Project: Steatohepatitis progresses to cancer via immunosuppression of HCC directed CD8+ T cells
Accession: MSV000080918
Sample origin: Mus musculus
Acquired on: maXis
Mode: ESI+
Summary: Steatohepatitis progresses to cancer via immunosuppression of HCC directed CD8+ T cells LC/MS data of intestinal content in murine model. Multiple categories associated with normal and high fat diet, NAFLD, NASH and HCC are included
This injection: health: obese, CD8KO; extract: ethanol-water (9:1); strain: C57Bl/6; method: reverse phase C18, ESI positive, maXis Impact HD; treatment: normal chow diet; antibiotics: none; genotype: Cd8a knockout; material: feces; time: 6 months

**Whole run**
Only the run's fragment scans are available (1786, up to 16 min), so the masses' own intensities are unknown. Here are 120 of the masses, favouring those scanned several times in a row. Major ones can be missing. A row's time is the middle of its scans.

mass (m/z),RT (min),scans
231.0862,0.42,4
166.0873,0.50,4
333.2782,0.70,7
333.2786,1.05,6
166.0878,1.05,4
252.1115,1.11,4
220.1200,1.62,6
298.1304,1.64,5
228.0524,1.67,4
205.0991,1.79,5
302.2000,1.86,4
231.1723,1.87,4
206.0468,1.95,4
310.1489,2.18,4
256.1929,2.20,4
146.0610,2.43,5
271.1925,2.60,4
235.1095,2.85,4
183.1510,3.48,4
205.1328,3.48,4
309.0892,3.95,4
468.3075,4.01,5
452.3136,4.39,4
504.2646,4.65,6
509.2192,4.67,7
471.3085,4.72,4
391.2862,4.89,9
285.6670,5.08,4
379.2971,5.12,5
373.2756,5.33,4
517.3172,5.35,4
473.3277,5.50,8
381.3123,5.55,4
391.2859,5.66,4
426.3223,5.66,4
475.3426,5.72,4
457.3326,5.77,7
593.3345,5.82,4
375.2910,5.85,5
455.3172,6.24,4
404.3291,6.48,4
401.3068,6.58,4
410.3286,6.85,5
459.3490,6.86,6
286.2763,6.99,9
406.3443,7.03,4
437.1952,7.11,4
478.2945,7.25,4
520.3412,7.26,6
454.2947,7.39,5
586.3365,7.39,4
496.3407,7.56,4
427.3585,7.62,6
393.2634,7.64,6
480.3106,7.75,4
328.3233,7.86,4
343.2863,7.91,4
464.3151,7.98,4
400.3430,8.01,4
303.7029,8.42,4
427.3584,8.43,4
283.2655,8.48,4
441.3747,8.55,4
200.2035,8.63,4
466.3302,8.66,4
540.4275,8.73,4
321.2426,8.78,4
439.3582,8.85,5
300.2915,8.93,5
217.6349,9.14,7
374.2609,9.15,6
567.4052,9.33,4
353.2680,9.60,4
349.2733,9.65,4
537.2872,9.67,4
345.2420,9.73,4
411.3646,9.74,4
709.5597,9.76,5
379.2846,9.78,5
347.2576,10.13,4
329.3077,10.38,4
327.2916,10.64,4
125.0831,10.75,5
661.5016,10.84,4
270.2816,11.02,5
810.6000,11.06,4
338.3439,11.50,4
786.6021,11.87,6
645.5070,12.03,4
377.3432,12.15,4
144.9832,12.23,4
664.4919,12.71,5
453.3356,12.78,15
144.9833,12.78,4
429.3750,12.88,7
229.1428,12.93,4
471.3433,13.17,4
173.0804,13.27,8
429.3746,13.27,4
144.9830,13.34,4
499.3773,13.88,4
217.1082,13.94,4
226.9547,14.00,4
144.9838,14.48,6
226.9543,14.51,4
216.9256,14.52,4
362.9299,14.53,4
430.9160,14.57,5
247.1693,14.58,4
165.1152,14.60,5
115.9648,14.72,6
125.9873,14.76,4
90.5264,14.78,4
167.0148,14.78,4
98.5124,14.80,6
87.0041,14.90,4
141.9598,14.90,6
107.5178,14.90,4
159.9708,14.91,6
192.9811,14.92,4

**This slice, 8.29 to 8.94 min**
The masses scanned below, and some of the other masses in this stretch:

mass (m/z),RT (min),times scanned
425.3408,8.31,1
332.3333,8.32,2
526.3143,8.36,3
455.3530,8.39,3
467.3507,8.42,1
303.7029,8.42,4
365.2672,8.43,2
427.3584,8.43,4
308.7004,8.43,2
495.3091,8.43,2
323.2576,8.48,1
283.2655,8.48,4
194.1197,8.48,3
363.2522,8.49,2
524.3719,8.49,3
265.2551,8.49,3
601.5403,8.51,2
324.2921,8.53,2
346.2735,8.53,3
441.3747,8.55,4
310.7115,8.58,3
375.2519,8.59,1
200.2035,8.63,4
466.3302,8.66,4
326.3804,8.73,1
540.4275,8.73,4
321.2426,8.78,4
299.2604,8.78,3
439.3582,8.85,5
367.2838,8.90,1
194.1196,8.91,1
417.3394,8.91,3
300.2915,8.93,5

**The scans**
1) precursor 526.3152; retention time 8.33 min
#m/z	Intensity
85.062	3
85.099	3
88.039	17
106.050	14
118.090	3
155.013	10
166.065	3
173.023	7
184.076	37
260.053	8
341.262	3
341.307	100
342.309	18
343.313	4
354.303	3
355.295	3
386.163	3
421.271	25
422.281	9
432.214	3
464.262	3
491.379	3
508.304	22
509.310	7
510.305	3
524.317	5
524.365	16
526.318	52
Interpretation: A weak lead: LPS 18:0, C24H48NO9P, [M+H]+. Confidence 0.64.
Assigned peaks:
- 88.039: C3H6NO2+
- 106.050: C3H8NO3+
- 184.076: C12H10NO+
- 341.307: C21H41O3+ (loss of C3H8NO6P)
- 421.271: C21H42O6P+ (loss of C3H7NO3)
- 508.304: C24H47NO8P+ (loss of H2O)
- 526.318: C24H49NO9P+ (precursor)

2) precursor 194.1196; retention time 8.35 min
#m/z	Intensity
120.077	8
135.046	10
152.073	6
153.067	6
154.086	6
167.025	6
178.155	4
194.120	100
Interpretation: Tentative composition C11H16NO2+. This scan alone may not settle the call.

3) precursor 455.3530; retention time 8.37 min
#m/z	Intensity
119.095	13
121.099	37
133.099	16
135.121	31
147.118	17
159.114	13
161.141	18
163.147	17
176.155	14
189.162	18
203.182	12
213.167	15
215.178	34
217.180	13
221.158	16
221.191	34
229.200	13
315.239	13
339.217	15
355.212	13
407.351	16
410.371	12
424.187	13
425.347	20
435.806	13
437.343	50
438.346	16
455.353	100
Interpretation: The ion is C30H47O3+. Some main peaks are unassigned, so the spectrum may be mixed.

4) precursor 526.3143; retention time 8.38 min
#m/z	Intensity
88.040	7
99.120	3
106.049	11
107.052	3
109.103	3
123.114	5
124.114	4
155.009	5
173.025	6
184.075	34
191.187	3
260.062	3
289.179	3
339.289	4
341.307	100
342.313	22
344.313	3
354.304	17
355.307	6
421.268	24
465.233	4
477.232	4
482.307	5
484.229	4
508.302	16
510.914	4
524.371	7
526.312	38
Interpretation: A weak lead: LPS 18:0, C24H48NO9P, [M+H]+. Confidence 0.52.
Assigned peaks:
- 88.040: C3H6NO2+
- 106.049: C3H8NO3+
- 155.009: C3H8O5P+
- 339.289: C21H39O3+ (loss of C3H10NO6P)
- 341.307: C21H41O3+ (loss of C3H8NO6P)
- 421.268: C21H42O6P+ (loss of C3H7NO3)
- 508.302: C24H47NO8P+ (loss of H2O)
- 526.312: C24H49NO9P+ (precursor)

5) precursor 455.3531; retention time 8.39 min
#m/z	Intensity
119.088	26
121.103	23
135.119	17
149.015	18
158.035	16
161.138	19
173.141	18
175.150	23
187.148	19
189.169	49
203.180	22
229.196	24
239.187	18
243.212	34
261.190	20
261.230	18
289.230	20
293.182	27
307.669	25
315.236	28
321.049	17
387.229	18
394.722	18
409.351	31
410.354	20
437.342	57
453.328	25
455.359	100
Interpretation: Neutral losses: H2O to 437.342, CH2O2 to 409.351. No formula scored well. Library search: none.

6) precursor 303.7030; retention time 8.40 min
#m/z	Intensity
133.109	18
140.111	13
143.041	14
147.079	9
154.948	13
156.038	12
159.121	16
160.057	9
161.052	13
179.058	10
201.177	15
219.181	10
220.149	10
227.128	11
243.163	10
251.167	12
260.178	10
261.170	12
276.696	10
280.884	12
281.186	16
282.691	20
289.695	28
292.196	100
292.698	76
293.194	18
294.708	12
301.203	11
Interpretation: No formula scored well. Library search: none.

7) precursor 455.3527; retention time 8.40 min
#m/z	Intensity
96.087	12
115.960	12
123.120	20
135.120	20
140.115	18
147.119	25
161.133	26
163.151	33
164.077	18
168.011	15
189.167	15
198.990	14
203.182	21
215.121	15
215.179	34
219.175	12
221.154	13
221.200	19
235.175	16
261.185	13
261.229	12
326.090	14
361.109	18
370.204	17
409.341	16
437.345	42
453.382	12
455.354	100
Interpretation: The ion is C30H47O3+. Some main peaks are unassigned, so the spectrum may be mixed.

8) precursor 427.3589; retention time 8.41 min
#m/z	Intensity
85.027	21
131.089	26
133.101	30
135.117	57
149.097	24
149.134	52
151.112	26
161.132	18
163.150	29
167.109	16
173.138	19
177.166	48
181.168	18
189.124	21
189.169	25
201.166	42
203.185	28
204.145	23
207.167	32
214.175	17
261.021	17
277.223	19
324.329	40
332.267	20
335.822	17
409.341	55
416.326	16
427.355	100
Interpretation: Tentative composition C29H47O2+. Some main peaks are unassigned, so the spectrum may be mixed.

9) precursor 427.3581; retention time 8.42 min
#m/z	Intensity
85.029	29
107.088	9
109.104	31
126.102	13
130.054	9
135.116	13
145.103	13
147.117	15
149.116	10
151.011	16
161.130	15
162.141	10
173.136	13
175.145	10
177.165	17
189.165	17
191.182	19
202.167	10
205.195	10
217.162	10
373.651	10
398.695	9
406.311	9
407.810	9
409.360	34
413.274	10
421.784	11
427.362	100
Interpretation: Tentative composition C29H47O2+. This scan alone may not settle the call.

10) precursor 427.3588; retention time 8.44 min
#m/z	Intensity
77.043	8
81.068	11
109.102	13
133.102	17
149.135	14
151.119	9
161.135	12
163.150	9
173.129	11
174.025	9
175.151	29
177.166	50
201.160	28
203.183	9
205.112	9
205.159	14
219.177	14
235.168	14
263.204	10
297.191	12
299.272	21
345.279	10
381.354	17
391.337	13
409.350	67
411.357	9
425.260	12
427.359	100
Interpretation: Tentative composition C29H47O2+.

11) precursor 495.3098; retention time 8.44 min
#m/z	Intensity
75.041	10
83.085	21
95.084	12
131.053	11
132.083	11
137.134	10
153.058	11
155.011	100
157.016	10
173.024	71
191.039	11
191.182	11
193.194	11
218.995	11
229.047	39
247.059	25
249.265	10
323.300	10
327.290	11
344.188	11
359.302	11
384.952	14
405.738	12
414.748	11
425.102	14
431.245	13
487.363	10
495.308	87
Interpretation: A weak lead: LPG O-18:2, C24H47O8P, [M+H]+. This scan alone may not settle the call. Confidence 0.51.
Assigned peaks:
- 83.085: C6H11+
- 95.084: C7H11+
- 137.134: C10H17+
- 193.194: C14H25+
- 229.047: C6H14O7P+
- 327.290: C20H39O3+ (loss of C4H9O5P)
- 495.308: C24H48O8P+ (precursor)

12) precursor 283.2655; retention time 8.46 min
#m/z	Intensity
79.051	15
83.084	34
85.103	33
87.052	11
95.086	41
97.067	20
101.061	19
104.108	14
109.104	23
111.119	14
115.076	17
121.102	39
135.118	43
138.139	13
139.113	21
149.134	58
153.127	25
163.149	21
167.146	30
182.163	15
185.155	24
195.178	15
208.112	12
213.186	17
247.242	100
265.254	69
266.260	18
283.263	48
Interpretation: A weak lead: FA 18:1, C18H34O2, [M+H]+. Confidence 0.51.
Assigned peaks:
- 83.084: C6H11+
- 95.086: C7H11+ (loss of C11H24O2)
- 101.061: C5H9O2+ (loss of C13H26)
- 115.076: C6H11O2+ (loss of C12H24)
- 121.102: C9H13+
- 135.118: C10H15+
- 139.113: C9H15O+ (loss of C9H20O)
- 149.134: C11H17+
- 153.127: C10H17O+ (loss of C8H18O)
- 185.155: C11H21O2+ (loss of C7H14)
- 213.186: C13H25O2+ (loss of C5H10)
- 247.242: C18H31+ (loss of 2 H2O)
- 265.254: C18H33O+ (loss of H2O)
- 283.263: C18H35O2+ (precursor)

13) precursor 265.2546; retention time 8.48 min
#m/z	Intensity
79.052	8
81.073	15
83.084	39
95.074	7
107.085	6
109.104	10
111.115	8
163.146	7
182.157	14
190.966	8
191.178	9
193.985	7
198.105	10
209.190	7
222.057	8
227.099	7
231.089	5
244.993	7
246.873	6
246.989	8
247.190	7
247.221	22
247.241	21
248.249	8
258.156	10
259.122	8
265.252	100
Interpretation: The ion is C18H33O+. This scan alone may not settle the call.

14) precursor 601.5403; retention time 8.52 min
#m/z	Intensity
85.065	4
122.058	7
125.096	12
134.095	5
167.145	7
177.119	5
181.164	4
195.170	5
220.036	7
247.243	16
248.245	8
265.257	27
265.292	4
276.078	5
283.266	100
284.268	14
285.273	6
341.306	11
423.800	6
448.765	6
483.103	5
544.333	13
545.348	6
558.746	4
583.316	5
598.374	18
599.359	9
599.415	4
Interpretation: Tentative composition C36H73O6+. This scan alone may not settle the call. Some main peaks are unassigned, so the spectrum may be mixed.

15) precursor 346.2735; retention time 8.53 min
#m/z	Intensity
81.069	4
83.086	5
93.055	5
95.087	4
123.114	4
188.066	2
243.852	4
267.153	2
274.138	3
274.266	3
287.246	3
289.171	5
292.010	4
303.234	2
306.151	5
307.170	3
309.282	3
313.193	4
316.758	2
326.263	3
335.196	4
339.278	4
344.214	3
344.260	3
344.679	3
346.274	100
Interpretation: Tentative composition C20H37NNaO2+. This scan alone may not settle the call.

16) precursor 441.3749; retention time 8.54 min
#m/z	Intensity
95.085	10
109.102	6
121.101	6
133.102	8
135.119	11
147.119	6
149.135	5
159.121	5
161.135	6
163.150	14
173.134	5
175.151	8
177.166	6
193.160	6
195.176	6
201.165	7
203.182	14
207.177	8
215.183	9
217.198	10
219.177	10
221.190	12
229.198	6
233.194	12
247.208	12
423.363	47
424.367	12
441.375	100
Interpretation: The ion is C30H49O2+. This scan alone may not settle the call.

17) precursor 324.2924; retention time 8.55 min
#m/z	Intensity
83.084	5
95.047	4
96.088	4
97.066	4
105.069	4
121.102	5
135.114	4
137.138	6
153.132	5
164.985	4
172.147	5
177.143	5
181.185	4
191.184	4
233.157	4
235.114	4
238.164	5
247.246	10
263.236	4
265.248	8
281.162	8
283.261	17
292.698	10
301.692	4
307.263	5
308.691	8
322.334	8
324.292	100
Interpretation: The ion is C20H38NO2+. This scan alone may not settle the call.

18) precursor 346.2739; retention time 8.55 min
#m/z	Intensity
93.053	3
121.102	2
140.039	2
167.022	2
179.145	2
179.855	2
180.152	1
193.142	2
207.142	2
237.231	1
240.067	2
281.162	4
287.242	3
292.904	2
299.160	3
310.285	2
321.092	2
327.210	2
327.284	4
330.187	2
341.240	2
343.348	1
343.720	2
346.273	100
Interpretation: Tentative composition C20H37NNaO2+. This scan alone may not settle the call.

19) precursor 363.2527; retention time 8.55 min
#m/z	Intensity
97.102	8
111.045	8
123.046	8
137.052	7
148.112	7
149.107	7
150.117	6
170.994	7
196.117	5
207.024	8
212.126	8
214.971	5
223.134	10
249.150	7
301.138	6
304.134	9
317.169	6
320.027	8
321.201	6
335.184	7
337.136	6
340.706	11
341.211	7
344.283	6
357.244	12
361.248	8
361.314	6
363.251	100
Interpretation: Tentative composition C20H36NaO4+. This scan alone may not settle the call.

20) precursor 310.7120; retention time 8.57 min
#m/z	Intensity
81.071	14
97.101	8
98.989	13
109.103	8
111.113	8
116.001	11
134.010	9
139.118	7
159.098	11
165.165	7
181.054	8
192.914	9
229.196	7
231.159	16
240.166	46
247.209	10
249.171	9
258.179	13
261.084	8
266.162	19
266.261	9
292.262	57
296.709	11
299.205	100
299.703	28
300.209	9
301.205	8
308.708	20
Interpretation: Fragments with one fitting formula: 109.103 C8H13+, 97.101 C7H13+, 81.071 C6H9+. No formula scored well. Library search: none.

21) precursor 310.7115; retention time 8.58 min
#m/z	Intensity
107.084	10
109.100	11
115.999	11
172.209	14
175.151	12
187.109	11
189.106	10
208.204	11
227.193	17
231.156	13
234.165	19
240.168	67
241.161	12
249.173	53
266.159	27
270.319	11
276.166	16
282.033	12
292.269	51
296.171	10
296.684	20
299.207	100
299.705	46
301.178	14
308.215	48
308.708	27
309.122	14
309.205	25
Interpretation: No formula scored well. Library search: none.

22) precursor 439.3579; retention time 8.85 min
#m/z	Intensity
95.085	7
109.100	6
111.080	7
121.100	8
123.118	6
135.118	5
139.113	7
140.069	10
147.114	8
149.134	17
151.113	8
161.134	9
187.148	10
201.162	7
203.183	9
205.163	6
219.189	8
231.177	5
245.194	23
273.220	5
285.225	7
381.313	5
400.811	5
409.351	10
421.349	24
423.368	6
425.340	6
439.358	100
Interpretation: Tentative composition C30H47O2+.

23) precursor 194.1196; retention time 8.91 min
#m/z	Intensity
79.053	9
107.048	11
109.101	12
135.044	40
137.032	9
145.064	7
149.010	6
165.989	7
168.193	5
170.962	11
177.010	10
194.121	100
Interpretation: Ranked ion formulas (unconfirmed): C11H16NO2+, score 0.24. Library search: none.

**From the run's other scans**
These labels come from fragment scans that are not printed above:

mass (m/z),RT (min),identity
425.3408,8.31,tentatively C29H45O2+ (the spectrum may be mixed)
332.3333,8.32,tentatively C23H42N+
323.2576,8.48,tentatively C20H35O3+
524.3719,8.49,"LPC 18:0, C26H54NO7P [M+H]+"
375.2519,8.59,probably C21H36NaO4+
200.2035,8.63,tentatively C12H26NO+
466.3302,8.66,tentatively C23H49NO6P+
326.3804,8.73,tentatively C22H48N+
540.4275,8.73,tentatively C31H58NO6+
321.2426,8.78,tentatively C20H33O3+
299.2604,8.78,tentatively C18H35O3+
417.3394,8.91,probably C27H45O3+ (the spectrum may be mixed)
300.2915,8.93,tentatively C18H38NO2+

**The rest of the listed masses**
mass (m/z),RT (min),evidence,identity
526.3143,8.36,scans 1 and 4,"tentatively LPS 18:0, C24H48NO9P [M+H]+"
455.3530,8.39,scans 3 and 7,probably C30H47O3+ (the spectrum may be mixed)
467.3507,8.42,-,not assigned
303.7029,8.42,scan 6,not assigned
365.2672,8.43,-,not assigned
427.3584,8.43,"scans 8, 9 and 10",tentatively C29H47O2+ (the spectrum may be mixed)
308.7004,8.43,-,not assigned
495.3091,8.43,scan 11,"tentatively LPG O-18:2, C24H47O8P [M+H]+"
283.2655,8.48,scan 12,"tentatively FA 18:1, C18H34O2 [M+H]+"
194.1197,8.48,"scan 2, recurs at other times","tentatively C11H16NO2+ (perhaps background, or a peak's tail)"
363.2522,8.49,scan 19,tentatively C20H36NaO4+
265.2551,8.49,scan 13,probably C18H33O+
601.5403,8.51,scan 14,tentatively C36H73O6+ (the spectrum may be mixed)
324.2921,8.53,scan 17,probably C20H38NO2+
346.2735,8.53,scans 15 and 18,tentatively C20H37NNaO2+
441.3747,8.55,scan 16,probably C30H49O2+
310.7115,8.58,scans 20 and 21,not assigned
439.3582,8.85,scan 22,tentatively C30H47O2+
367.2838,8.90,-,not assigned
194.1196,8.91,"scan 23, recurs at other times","not assigned (perhaps background, or a peak's tail)"